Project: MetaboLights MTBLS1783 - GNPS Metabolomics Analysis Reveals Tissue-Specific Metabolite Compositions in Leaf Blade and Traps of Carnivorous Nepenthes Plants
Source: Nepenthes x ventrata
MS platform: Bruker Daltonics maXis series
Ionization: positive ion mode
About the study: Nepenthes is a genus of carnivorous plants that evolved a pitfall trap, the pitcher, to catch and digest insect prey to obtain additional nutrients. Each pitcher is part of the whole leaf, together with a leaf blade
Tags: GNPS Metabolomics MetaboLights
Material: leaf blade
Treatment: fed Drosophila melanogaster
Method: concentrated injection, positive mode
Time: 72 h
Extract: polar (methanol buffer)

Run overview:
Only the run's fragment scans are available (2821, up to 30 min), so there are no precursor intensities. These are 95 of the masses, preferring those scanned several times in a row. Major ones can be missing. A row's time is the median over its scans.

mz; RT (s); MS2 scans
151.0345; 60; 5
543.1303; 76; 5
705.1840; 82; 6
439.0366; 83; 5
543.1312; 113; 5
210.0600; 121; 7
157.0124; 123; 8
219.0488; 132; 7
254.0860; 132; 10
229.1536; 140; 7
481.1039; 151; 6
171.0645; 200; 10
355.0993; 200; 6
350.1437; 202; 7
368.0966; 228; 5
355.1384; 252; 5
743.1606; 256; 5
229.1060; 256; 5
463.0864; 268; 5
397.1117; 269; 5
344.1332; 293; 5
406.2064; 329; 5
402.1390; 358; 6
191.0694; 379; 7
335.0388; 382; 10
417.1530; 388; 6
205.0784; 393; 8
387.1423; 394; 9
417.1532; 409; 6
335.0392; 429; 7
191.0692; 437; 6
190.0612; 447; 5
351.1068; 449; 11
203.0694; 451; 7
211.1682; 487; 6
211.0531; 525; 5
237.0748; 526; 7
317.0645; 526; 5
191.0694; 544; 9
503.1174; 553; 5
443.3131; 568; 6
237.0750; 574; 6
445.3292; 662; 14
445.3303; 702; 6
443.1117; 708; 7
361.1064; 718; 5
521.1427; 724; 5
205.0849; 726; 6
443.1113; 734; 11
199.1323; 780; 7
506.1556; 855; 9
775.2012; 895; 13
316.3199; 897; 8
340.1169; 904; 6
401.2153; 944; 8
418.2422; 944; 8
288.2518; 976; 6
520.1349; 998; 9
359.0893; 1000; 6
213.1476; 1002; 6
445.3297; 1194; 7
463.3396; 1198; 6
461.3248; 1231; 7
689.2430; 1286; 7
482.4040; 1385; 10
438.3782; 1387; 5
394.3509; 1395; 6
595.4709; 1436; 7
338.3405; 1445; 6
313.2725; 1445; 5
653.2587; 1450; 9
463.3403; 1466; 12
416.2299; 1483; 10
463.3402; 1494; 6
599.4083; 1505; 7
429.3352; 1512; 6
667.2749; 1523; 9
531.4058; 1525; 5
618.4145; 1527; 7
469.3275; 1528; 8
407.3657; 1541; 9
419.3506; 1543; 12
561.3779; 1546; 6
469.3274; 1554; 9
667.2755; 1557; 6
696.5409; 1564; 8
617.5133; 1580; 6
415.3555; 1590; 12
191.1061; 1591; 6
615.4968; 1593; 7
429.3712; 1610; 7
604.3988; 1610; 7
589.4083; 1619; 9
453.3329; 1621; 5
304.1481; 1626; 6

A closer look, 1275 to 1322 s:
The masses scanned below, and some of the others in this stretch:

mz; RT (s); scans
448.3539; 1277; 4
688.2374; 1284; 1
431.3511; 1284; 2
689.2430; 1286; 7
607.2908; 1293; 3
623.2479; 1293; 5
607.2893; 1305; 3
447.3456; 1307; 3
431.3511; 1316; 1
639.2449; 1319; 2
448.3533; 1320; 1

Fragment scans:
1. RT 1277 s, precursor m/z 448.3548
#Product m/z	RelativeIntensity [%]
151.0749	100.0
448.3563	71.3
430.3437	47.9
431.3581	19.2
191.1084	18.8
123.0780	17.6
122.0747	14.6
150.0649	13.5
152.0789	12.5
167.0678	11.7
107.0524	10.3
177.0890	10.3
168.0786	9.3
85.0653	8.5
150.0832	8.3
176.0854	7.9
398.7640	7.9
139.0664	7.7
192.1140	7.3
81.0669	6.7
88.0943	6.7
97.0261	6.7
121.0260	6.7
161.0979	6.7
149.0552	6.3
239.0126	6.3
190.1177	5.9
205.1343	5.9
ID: Ranked ion formulas (unconfirmed): C24H51NO4P+ 0.17. Neutral losses: H2O to 430.3437. By mass alone: 85.0653 C5H9O+.

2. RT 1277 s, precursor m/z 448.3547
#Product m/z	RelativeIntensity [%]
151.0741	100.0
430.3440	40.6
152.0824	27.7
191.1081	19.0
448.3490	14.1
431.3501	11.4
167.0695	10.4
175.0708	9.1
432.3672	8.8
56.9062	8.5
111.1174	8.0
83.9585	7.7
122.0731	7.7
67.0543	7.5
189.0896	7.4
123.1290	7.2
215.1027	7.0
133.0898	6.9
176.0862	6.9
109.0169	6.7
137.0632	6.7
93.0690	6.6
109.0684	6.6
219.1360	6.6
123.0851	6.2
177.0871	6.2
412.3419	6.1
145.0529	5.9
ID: Ranked ion formulas (unconfirmed): C24H51NO4P+ 0.11. Neutral losses: H2O to 430.3440. By mass alone: 93.0690 C7H9+, 67.0543 C5H7+.

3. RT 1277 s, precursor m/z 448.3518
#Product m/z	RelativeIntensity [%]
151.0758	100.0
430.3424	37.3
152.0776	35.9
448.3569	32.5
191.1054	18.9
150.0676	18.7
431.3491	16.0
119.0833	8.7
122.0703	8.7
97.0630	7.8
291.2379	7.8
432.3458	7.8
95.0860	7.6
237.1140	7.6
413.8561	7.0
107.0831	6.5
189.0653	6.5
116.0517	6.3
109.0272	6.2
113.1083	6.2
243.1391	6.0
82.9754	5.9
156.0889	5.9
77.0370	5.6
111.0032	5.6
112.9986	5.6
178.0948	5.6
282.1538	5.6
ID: Neutral losses: H2O to 430.3424. By mass alone: 122.0703 C6H8N3+.

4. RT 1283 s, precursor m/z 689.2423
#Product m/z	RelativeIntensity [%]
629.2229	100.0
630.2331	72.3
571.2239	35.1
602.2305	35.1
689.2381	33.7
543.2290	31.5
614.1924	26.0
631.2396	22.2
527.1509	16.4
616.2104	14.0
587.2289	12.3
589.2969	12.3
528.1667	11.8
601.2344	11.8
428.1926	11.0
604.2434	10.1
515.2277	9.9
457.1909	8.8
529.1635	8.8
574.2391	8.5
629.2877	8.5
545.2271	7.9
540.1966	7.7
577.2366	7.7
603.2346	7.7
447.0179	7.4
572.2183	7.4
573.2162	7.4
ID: Neutral losses: C2H4O2 to 629.2229.

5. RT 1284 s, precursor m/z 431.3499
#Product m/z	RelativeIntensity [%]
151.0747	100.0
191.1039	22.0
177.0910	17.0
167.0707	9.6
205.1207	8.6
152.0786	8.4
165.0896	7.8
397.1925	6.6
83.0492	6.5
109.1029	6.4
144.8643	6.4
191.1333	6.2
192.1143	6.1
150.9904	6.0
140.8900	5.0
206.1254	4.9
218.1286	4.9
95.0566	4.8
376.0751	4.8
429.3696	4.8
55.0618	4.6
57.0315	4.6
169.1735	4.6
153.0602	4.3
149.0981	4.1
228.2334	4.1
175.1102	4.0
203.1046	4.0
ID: Tentative composition C28H47O3+. A better scan would help confirm this. (p = 0.87).
Fragment ions: 83.0492 = C5H7O+; 151.0747 = C9H11O2+; 165.0896 = C10H13O2+; 167.0707 = C9H11O3+; 175.1102 = C12H15O+; 177.0910 = C11H13O2+; 205.1207 = C13H17O2+

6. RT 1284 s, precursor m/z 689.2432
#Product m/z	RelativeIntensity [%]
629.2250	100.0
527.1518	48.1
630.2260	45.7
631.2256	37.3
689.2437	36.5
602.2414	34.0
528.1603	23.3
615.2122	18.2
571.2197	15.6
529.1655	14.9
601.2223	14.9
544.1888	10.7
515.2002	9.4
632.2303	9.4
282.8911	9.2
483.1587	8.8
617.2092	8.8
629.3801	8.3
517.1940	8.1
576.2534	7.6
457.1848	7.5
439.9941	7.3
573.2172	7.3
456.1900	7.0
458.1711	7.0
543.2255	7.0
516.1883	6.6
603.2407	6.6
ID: Neutral losses: C2H4O2 to 629.2250.

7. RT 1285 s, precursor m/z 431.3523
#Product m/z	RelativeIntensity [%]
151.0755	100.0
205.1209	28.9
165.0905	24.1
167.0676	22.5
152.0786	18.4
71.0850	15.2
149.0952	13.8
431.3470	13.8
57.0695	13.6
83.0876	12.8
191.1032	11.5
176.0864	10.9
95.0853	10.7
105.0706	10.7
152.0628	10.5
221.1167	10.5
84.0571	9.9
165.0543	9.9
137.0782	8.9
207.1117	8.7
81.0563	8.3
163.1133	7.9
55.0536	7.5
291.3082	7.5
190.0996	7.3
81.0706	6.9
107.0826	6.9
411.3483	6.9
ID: Tentative composition C28H47O3+. A better scan would help confirm this. (p = 0.84).
Fragment ions: 55.0536 = C4H7+; 57.0695 = C4H9+; 71.0850 = C5H11+; 81.0706 = C6H9+; 95.0853 = C7H11+; 149.0952 = C10H13O+; 151.0755 = C9H11O2+; 165.0543 = C9H9O3+; 165.0905 = C10H13O2+; 205.1209 = C13H17O2+; 221.1167 = C13H17O3+; 431.3470 = C28H47O3+ (precursor)

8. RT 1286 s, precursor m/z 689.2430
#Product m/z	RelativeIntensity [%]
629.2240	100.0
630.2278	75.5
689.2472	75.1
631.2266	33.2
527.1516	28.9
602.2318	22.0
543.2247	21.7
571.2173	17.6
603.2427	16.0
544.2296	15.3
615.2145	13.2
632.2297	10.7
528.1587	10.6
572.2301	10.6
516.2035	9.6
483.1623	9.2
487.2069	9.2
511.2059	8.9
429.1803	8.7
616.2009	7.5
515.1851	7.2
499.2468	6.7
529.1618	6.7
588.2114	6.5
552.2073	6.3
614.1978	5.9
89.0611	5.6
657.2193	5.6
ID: Neutral losses: C2H4O2 to 629.2240, C3H2O3 to 603.2427.

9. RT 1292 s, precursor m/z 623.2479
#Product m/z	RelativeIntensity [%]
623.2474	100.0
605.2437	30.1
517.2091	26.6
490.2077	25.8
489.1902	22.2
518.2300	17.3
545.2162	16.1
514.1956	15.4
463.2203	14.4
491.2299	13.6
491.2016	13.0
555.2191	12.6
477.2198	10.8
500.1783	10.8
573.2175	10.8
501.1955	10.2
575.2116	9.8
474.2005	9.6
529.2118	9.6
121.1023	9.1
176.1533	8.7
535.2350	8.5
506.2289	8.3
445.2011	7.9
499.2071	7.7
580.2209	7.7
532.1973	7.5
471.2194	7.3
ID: Tentative composition C35H35N4O7+. (p = 0.63). Class: Tetrapyrroles and derivatives.
Fragment ions: 463.2203 = C27H31N2O5+; 471.2194 = C33H29NO2+•; 474.2005 = C27H28N3O5+; 477.2198 = C34H27N3+•; 490.2077 = C28H30N2O6+•; 491.2016 = C27H29N3O6+•; 491.2299 = C32H31N2O3+; 499.2071 = C29H29N3O5+•; 500.1783 = C28H26N3O6+; 514.1956 = C29H28N3O6+; 518.2300 = C34H32NO4+; 529.2118 = C34H29N2O4+; 532.1973 = C33H28N2O5+•; 535.2350 = C34H33NO5+•; 545.2162 = C33H29N4O4+; 580.2209 = C34H32N2O7+•; 623.2474 = C35H35N4O7+ (precursor)

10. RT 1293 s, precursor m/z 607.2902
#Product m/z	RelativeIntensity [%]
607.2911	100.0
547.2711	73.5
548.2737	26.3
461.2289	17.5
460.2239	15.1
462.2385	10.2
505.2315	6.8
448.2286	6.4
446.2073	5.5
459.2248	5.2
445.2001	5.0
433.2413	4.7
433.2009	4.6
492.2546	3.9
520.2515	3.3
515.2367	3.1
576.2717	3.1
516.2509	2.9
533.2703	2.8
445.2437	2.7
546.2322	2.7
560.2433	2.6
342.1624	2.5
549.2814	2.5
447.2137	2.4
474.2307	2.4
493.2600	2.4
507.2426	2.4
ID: Tentative composition C36H39N4O5+. A better scan would help confirm this. (p = 0.80).
Fragment ions: 459.2248 = C28H31N2O4+; 547.2711 = C34H35N4O3+; 607.2911 = C36H39N4O5+ (precursor)

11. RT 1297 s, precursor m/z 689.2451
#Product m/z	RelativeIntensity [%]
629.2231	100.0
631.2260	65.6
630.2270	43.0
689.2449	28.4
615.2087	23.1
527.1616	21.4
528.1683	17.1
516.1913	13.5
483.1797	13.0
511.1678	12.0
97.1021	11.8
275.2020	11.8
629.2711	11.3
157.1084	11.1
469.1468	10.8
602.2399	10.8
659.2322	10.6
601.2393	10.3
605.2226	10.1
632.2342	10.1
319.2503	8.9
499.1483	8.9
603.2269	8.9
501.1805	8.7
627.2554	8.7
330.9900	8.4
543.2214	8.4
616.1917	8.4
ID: Neutral losses: C2H4O2 to 629.2231.

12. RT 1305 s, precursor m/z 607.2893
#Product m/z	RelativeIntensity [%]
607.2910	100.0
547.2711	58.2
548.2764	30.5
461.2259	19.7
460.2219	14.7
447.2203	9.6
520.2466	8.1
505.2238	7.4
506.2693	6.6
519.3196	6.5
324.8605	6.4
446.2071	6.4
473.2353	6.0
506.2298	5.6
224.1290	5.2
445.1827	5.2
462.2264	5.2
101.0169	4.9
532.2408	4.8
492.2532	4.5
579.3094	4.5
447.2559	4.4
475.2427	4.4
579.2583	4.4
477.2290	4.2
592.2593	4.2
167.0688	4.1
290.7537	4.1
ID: Tentative composition C36H39N4O5+. (p = 0.58). Class: Tetrapyrroles and derivatives.
Ranked candidates for C36H38N4O5 [M+H]+: C=Cc1c(C)c2cc3nc(c4c5[nH]c(cc6nc(cc1[nH]2)C(C)=C6CC)c(C)c5=C(O)C4C(=O)OC)C(CCC(=O)OC)C=3C, p=0.14; C=CC1=C(C)c2cc3nc(c4c5[nH]c(cc6[nH]c(cc1n2)c(C)c6CC)c(C)c5C(=O)OC(=O)C4)C(CCCOC(C)=O)C3C, p=0.06; C=CC1=C(C)c2cc3[nH]c(c4c5[nH]c(cc6nc(cc1n2)C(C)=C6CC)c(C)c5C(=O)OC4=O)C(CCC(=O)OCCC)C3C, p=0.05; none of these, p=0.75
Fragment ions: 167.0688 = C9H11O3+; 446.2071 = C26H28N3O4+; 460.2219 = C27H30N3O4+; 473.2353 = C33H31NO2+•; 492.2532 = C33H34NO3+; 506.2298 = C33H32NO4+; 506.2693 = C34H36NO3+; 520.2466 = C34H34NO4+; 547.2711 = C34H35N4O3+; 579.2583 = C34H35N4O5+; 607.2910 = C36H39N4O5+ (precursor)

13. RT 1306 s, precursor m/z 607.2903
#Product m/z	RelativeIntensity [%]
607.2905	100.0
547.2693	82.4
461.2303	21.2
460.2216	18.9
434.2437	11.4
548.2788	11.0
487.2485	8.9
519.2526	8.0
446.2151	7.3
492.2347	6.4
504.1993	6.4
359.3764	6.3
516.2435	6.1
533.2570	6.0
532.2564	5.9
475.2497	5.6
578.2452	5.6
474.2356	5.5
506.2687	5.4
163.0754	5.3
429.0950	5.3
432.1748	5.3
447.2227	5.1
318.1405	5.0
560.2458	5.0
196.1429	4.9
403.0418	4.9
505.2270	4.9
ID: Tentative composition C36H39N4O5+. A better scan would help confirm this. (p = 0.85).
Fragment ions: 163.0754 = C10H11O2+; 196.1429 = C10H18N3O+; 432.1748 = C33H22N+; 460.2216 = C27H30N3O4+; 474.2356 = C28H32N3O4+; 506.2687 = C34H36NO3+; 532.2564 = C34H34N3O3+; 547.2693 = C34H35N4O3+; 607.2905 = C36H39N4O5+ (precursor)

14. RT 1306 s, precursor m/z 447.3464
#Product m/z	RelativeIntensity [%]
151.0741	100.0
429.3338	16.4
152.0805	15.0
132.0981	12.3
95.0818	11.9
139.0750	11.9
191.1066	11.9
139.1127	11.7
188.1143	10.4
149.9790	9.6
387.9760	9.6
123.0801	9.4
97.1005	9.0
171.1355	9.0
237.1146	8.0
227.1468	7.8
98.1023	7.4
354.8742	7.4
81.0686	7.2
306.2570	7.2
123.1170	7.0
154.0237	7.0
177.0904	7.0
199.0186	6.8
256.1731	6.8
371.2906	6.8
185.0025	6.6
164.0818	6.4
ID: Composition C28H47O4+; not identified further. (p = 0.92). Class: Prenol lipids.
Ranked candidates for C28H46O4 [M+H]+: 13'-Carboxy-gamma-tocopherol, Cc1c(O)cc2c(c1C)OC(C)(CCCC(C)CCCC(C)CCCC(C)C(=O)O)CC2, p=0.15; none of these, p=0.85
Fragment ions: 81.0686 = C6H9+; 97.1005 = C7H13+; 123.0801 = C8H11O+; 123.1170 = C9H15+; 139.0750 = C8H11O2+; 151.0741 = C9H11O2+; 177.0904 = C11H13O2+; 191.1066 = C12H15O2+; 429.3338 = C28H45O3+

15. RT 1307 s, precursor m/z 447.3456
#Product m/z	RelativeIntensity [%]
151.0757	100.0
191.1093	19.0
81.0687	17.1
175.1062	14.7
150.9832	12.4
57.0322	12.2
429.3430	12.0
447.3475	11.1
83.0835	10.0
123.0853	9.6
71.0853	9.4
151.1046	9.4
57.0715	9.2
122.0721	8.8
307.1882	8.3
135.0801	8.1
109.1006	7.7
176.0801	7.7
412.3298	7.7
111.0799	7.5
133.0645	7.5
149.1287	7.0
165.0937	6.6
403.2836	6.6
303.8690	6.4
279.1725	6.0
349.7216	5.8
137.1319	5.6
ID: Likely formula C28H46O4 ([M+H]+, ion C28H47O4+). (p = 0.81). Class: Prenol lipids.
Ranked candidates for C28H46O4 [M+H]+: 13'-Carboxy-gamma-tocopherol, Cc1c(O)cc2c(c1C)OC(C)(CCCC(C)CCCC(C)CCCC(C)C(=O)O)CC2, p=0.20; none of these, p=0.80
Fragment ions: 71.0853 = C5H11+; 81.0687 = C6H9+; 109.1006 = C8H13+; 111.0799 = C7H11O+; 133.0645 = C9H9O+; 135.0801 = C9H11O+; 137.1319 = C10H17+; 151.0757 = C9H11O2+; 307.1882 = C18H27O4+; 403.2836 = C25H39O4+; 447.3475 = C28H47O4+ (precursor)

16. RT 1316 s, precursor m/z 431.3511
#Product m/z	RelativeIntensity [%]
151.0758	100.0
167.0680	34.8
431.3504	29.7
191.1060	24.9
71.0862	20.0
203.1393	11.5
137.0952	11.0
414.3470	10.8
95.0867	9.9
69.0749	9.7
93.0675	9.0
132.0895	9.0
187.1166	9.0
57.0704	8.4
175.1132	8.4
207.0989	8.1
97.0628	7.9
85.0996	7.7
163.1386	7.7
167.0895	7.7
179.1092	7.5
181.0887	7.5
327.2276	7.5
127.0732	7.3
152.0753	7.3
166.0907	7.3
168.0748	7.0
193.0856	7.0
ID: Tentative composition C28H47O3+. (p = 0.60).
Fragment ions: 57.0704 = C4H9+; 71.0862 = C5H11+; 137.0952 = C9H13O+; 151.0758 = C9H11O2+; 191.1060 = C12H15O2+; 193.0856 = C11H13O3+; 414.3470 = C28H46O2+•; 431.3504 = C28H47O3+ (precursor)

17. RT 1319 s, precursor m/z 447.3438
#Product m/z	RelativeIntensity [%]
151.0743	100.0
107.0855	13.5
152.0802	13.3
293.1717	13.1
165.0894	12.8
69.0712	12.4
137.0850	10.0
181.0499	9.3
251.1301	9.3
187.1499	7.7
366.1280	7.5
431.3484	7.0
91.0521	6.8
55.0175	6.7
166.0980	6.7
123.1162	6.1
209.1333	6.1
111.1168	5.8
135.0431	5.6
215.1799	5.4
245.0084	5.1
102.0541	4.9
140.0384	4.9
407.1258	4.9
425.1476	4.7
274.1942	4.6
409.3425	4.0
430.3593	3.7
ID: Likely formula C28H46O4 ([M+H]+, ion C28H47O4+). A better scan would help confirm this. (p = 0.75).
Ranked candidates for C28H46O4 [M+H]+: 13'-Carboxy-gamma-tocopherol, Cc1c(O)cc2c(c1C)OC(C)(CCCC(C)CCCC(C)CCCC(C)C(=O)O)CC2, p=0.19; COc1cc(C)c2c(c1)CCC(C)(CCCC(C)CCCC(C)CCCC(C)C(=O)O)O2, p=0.03; none of these, p=0.78
Fragment ions: 55.0175 = C3H3O+; 107.0855 = C8H11+; 111.1168 = C8H15+; 123.1162 = C9H15+; 135.0431 = C8H7O2+; 151.0743 = C9H11O2+

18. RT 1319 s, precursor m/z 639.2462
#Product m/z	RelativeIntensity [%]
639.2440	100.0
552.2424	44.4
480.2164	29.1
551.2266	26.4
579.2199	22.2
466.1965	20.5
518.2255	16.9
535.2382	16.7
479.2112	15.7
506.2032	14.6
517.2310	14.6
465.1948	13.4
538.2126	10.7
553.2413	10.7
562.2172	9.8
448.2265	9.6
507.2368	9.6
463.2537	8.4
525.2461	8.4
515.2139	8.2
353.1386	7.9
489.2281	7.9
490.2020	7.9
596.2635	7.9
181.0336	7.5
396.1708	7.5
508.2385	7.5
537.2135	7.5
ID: Tentative composition C35H35N4O8+. A better scan would help confirm this. (p = 0.74).
Fragment ions: 181.0336 = C5H9O7+; 448.2265 = C31H30NO2+; 466.1965 = C25H28N3O6+; 480.2164 = C31H30NO4+; 490.2020 = C32H28NO4+; 518.2255 = C29H32N3O6+; 525.2461 = C31H33N4O4+; 537.2135 = C31H29N4O5+; 551.2266 = C32H31N4O5+; 553.2413 = C32H33N4O5+; 562.2172 = C30H32N3O8+; 579.2199 = C33H31N4O6+; 639.2440 = C35H35N4O8+ (precursor)

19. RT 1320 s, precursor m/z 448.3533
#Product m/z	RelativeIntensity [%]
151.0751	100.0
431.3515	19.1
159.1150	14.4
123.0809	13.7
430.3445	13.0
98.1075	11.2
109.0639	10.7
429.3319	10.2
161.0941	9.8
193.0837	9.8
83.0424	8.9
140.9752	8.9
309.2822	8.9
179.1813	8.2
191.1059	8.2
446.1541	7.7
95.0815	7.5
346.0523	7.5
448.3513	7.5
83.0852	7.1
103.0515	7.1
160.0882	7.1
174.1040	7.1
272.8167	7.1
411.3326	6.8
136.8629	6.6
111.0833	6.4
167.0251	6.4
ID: Ranked ion formulas (unconfirmed): C24H51NO4P+ 0.65. The first would be C24H50NO4P as [M+H]+. Assuming C24H51NO4P+: fragments: 430.3445 C24H49NO3P+, 123.0809 C8H11O+, 109.0639 C7H9O+, 83.0852 C6H11+. Neutral losses: H2O to 430.3445.

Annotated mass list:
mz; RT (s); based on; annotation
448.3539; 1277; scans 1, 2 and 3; unknown
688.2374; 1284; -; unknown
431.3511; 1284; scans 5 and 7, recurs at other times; tentatively C28H47O3+ (perhaps background, or a peak's tail)
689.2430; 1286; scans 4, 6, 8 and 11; unknown
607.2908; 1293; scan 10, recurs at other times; tentatively C36H39N4O5+ (perhaps background, or a peak's tail)
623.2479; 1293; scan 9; tentatively C35H35N4O7+
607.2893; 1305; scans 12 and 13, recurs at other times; tentatively C36H39N4O5+ (perhaps background, or a peak's tail)
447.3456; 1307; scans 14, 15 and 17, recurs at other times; probably C28H46O4 [M+H]+ (perhaps background, or a peak's tail)
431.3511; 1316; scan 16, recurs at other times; tentatively C28H47O3+ (perhaps background, or a peak's tail)
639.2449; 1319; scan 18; tentatively C35H35N4O8+
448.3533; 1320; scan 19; unknown